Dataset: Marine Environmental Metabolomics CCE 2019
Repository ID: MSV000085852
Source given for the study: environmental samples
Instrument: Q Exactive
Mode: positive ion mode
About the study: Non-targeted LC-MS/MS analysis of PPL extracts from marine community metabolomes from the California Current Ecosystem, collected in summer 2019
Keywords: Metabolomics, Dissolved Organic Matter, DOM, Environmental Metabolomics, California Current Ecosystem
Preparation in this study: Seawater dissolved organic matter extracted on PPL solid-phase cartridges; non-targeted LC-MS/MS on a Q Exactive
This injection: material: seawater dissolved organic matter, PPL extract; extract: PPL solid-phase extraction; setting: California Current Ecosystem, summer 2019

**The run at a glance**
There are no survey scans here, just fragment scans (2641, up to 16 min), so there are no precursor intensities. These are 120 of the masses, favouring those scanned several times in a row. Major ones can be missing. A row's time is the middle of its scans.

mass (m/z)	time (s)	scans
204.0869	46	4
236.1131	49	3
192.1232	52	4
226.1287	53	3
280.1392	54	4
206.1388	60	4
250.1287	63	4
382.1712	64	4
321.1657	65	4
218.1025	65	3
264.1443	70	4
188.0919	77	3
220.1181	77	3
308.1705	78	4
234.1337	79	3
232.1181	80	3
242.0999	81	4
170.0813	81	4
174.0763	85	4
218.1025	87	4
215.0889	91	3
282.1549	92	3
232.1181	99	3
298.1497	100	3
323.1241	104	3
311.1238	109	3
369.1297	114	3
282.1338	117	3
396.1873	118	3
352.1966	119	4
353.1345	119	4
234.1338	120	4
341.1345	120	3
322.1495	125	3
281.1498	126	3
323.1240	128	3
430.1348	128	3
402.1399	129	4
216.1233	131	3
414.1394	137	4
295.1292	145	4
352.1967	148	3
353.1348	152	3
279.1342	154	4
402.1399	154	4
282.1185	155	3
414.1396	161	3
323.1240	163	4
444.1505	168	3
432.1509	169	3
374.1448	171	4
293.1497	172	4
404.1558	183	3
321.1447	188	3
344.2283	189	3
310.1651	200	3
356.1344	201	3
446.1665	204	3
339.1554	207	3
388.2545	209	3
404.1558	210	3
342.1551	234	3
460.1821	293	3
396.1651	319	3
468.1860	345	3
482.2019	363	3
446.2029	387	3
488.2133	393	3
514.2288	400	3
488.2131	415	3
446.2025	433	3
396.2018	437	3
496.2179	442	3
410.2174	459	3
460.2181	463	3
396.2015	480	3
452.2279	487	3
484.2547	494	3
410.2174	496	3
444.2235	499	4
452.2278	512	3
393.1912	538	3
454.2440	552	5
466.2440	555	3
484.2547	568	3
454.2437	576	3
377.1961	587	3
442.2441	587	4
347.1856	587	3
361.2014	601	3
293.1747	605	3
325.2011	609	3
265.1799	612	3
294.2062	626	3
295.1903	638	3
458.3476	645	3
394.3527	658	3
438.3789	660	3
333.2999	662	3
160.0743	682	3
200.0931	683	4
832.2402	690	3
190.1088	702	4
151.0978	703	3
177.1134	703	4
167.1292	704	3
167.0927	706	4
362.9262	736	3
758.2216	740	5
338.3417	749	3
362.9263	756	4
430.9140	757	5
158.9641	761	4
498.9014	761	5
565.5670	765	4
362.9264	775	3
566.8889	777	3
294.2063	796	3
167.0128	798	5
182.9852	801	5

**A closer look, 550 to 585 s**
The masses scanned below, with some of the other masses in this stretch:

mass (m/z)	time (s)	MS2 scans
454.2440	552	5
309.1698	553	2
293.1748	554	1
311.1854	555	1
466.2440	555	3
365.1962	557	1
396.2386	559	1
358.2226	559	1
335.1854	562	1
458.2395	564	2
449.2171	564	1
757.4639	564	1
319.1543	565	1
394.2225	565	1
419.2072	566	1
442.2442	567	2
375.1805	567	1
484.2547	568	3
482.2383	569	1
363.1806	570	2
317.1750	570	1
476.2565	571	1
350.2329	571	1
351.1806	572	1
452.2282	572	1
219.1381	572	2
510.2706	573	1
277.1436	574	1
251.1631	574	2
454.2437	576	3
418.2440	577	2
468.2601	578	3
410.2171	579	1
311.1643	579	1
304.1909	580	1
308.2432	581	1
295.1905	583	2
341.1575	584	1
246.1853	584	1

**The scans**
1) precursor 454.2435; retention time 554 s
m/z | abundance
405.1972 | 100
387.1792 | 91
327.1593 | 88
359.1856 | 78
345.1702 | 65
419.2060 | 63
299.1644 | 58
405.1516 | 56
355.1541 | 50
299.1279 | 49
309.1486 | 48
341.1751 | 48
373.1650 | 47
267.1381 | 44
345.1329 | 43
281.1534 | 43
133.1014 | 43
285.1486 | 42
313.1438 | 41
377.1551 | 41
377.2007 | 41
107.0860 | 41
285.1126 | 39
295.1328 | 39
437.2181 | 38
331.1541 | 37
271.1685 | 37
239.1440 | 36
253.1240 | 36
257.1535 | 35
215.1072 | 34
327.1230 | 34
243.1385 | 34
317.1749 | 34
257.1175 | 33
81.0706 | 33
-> Mass differences fit NH3 to 437.2181. Peaks explained: 359.1856 C21H27O5+, 327.1593 C20H23O4+. C23H36NO8+; most likely C23H32O8 as [M+NH4]+. No structure assigned.

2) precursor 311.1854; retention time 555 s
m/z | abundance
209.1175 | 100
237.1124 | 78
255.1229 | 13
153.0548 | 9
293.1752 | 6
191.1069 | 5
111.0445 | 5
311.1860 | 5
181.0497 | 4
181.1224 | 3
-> Mass differences fit C4H8 to 255.1229. C17H27O5+; most likely C17H26O5 as [M+H]+. No structure assigned. Estimated probability 0.83.

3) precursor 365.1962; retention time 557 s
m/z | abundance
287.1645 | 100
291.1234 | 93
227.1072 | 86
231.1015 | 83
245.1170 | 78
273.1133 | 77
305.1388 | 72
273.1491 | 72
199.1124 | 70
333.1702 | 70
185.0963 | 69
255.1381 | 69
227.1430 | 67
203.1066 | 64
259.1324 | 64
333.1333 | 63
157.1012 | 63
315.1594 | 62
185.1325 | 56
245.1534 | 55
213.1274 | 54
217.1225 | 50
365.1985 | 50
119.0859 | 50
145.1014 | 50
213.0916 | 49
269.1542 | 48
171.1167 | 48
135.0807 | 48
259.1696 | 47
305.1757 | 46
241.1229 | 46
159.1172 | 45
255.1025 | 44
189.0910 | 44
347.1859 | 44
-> Mass differences fit H2O to 347.1859, CH4O to 333.1702, C2H4O2 to 305.1757, C6H12O6 to 185.1325. Assigned product ions: 291.1234 C16H19O5+, 287.1645 C18H23O3+. C20H29O6+; most likely C20H28O6 as [M+H]+. No structure assigned. Estimated probability 0.84.

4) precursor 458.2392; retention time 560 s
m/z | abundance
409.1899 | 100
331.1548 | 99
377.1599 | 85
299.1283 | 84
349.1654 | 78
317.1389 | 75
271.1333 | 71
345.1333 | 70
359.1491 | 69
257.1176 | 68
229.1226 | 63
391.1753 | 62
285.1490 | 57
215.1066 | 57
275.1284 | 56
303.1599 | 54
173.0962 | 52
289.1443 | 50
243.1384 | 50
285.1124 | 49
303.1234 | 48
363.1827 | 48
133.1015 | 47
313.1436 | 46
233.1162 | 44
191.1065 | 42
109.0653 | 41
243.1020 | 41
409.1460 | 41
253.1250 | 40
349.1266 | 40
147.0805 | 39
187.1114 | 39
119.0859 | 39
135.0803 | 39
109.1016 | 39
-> Fragment formulas: 377.1599 C20H25O7+, 331.1548 C19H23O5+. C22H36NO9+; most likely C22H32O9 as [M+NH4]+. No structure assigned. Estimated probability 0.94.

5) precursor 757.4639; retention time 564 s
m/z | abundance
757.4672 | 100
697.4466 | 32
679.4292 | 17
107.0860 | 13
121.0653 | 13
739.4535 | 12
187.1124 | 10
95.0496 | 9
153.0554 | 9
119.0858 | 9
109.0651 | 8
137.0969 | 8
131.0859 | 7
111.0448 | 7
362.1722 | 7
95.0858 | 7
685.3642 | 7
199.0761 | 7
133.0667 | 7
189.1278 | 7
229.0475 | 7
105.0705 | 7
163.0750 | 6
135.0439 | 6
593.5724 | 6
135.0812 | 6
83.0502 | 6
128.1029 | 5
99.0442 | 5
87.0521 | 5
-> Mass differences fit C2H4O2 to 697.4466. Best ion formula, uncertain: C42H65N2O10+. A better scan would help confirm this. Estimated probability 0.85.

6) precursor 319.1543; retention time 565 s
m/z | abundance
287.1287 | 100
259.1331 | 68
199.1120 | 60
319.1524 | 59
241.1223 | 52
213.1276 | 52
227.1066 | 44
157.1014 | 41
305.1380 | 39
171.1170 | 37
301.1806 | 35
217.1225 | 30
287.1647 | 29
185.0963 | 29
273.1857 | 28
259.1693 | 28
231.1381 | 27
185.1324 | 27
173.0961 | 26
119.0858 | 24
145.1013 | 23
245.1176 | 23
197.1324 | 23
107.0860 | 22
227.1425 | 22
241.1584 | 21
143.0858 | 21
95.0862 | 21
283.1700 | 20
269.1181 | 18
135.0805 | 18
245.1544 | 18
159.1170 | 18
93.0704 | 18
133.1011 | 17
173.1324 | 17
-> Mass differences fit CH4O to 287.1287, C2H4O2 to 259.1331, C6H10O4 to 173.0961, C6H10O5 to 157.1014. Ranked ion formulas (unconfirmed): C18H23O5+, score 0.74. Top candidate: [M+H]+ of C18H22O5. Under C18H23O5+: peaks explained: 287.1287 C17H19O4+, 259.1331 C16H19O3+, 241.1223 C16H17O2+, 199.1120 C14H15O+. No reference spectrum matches. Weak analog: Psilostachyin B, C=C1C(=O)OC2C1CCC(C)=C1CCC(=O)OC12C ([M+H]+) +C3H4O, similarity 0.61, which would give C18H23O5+.

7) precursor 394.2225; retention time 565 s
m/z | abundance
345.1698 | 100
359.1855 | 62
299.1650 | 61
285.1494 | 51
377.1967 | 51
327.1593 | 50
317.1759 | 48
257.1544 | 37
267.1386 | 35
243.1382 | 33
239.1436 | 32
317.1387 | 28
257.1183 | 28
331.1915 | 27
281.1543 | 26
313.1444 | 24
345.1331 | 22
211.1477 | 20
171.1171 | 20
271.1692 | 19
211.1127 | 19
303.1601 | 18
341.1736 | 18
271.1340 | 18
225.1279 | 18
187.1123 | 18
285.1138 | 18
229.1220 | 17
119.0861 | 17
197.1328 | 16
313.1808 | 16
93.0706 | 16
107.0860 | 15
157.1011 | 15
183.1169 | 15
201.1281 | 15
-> Mass differences fit NH3 to 377.1967, H2O + NH3 to 359.1855, C3H9NO2 to 303.1601. Fragment formulas: 377.1967 C21H29O6+, 359.1855 C21H27O5+, 327.1593 C20H23O4+, 317.1759 C19H25O4+, 299.1650 C19H23O3+, 285.1494 C18H21O3+. C21H32NO6+; most likely C21H28O6 as [M+NH4]+. No structure assigned. Estimated probability 0.99.

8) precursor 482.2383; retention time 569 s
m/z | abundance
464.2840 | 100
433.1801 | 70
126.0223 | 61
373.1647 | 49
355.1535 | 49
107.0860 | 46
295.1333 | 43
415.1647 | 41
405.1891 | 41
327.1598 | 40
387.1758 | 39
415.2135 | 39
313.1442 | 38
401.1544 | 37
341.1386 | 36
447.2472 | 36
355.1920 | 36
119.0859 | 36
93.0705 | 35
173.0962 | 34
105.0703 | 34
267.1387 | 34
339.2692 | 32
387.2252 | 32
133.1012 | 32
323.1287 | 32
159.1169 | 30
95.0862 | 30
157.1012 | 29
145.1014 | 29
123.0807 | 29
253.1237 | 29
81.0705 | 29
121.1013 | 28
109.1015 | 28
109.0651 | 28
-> Fragments: 355.1920 C22H27O4+, 173.0962 C12H13O+, 119.0859 C9H11+, 107.0860 C8H11+, 105.0703 C8H9+, 93.0705 C7H9+. C24H36NO9+; most likely C24H32O9 as [M+NH4]+. No structure assigned.

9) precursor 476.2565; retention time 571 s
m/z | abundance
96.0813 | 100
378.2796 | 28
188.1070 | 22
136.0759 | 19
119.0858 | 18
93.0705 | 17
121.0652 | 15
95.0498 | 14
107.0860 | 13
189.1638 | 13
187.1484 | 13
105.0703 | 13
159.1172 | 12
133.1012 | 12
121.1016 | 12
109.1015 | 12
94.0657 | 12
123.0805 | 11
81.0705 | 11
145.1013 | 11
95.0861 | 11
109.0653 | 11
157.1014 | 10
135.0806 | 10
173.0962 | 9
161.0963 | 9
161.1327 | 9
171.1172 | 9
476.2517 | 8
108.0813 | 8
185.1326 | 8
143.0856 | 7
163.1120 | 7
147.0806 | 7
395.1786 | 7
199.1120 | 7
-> Low-mass fragments fit 136.0759 C8H10NO+, 121.0652 C8H9O+, 119.0858 C9H11+, 96.0813 C6H10N+, 93.0705 C7H9+. Often a marker: 136.0759 (tyrosine immonium); isomers are possible. Formula: undetermined. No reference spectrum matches.

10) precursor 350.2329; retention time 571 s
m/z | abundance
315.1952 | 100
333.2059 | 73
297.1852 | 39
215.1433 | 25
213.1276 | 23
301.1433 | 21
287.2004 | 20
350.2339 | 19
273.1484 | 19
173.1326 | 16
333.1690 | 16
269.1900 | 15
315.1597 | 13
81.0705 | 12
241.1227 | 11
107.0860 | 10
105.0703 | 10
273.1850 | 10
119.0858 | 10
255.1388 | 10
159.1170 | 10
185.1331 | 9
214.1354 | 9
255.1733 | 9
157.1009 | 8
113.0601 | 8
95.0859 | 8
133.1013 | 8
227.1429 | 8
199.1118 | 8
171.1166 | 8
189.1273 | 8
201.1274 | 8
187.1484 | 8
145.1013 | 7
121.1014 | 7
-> Fragments: 297.1852 C20H25O2+, 269.1900 C19H25O+, 215.1433 C15H19O+, 173.1326 C13H17+, 107.0860 C8H11+, 81.0705 C6H9+. C20H32NO4+; most likely C20H28O4 as [M+NH4]+. No structure assigned.

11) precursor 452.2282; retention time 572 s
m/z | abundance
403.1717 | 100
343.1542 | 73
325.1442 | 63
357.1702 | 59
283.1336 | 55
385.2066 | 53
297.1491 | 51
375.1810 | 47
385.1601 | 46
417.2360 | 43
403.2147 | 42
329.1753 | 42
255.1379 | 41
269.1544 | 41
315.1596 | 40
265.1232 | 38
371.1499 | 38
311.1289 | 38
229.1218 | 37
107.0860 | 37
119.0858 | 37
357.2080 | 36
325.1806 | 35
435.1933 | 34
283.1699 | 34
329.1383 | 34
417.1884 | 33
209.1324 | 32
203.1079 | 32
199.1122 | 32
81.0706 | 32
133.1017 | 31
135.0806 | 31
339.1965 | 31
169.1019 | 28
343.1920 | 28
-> Assigned ions: 343.1542 C20H23O5+, 325.1442 C20H21O4+. C23H34NO8+; most likely C23H30O8 as [M+NH4]+. No structure assigned. Estimated probability 0.97. Likely class: Prenol lipids.

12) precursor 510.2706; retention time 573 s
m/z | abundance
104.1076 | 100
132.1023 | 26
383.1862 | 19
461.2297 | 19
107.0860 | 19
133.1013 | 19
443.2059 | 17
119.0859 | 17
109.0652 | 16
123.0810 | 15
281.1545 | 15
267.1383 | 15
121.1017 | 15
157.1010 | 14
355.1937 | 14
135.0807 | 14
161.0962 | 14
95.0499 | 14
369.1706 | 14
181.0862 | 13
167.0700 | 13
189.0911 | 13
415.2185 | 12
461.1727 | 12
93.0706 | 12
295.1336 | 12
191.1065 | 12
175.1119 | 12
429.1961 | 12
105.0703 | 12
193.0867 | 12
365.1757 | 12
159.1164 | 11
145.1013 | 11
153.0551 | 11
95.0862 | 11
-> Best ion formula, uncertain: C26H40NO9+. A better scan would help confirm this. Estimated probability 0.87.

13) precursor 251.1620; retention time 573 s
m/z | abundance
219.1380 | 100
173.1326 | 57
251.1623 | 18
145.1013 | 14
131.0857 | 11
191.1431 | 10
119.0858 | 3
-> Ion formula C13H24NaO3+; adduct and structure open. Another ion of the same compound would help confirm this.

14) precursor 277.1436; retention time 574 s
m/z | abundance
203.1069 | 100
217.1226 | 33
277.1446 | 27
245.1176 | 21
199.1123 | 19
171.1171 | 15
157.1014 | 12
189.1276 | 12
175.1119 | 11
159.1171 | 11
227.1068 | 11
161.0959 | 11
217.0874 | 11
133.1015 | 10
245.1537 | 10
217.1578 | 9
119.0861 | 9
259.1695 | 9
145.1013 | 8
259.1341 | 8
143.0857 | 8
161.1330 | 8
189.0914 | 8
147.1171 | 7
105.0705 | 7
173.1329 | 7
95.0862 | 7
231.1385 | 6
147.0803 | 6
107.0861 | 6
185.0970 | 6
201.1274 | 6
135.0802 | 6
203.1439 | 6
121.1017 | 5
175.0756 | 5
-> Assigned product ions: 217.1226 C14H17O2+, 203.1069 C13H15O2+. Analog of 9-(hydroxymethyl)-3,6-dimethyl-3,3a,4,5,9a,9b-hexahydroazuleno[4,5-b]furan-2,7-dione (CC1=C2C(=O)C=C(CO)C2C2OC(=O)C(C)C2CC1); mass difference +14.0157, +CH2. 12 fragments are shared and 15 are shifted. Ion C16H21O4+, neutral C16H20O4. The formula is firmer than the structure.

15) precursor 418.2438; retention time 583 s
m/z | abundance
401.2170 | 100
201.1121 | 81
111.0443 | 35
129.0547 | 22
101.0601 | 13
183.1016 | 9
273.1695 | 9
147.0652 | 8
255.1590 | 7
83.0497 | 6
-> Fragments: 201.1121 C10H17O4+, 183.1016 C10H15O3+, 147.0652 C6H11O4+, 129.0547 C6H9O3+, 111.0443 C6H7O2+, 101.0601 C5H9O2+. Ion formula C20H36NO8+; adduct and structure open. Estimated probability 1.00. Likely class: Carboxylic acids and derivatives.

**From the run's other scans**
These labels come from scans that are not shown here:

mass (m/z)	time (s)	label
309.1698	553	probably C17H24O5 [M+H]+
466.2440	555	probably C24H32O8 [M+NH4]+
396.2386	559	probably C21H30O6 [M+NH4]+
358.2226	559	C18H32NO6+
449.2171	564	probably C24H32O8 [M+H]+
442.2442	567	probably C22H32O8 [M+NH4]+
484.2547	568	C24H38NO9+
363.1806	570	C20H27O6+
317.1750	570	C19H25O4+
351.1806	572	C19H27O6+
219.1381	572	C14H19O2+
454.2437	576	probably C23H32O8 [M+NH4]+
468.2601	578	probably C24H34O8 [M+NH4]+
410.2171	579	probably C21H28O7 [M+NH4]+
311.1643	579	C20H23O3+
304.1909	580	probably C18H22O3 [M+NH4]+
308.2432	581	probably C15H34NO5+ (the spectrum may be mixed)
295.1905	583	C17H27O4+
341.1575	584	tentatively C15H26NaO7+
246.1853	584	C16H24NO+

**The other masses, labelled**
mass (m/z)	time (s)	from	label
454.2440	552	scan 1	probably C23H32O8 [M+NH4]+
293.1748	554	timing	probably [M+H-H2O]+ of the molecule that gives 311.1854 (C17H26O5)
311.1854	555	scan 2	probably C17H26O5 [M+H]+
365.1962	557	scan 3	probably C20H28O6 [M+H]+
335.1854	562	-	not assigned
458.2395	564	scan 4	probably C22H32O9 [M+NH4]+
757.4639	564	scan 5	tentatively C42H65N2O10+
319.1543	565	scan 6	not assigned
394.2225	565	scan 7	probably C21H28O6 [M+NH4]+
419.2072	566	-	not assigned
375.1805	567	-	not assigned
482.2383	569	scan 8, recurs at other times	probably C24H32O9 [M+NH4]+ (perhaps background, or a peak's tail)
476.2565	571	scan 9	not assigned
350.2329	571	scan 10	probably C20H28O4 [M+NH4]+
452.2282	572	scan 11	probably C23H30O8 [M+NH4]+
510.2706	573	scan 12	tentatively C26H40NO9+
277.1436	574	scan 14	C16H21O4+
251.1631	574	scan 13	probably C13H24NaO3+
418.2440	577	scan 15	C20H36NO8+

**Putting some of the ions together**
- At 555 s, 2 masses probably come from one molecule, C17H26O5: 311.1854 [M+H]+ and 293.1748 [M+H-H2O]+.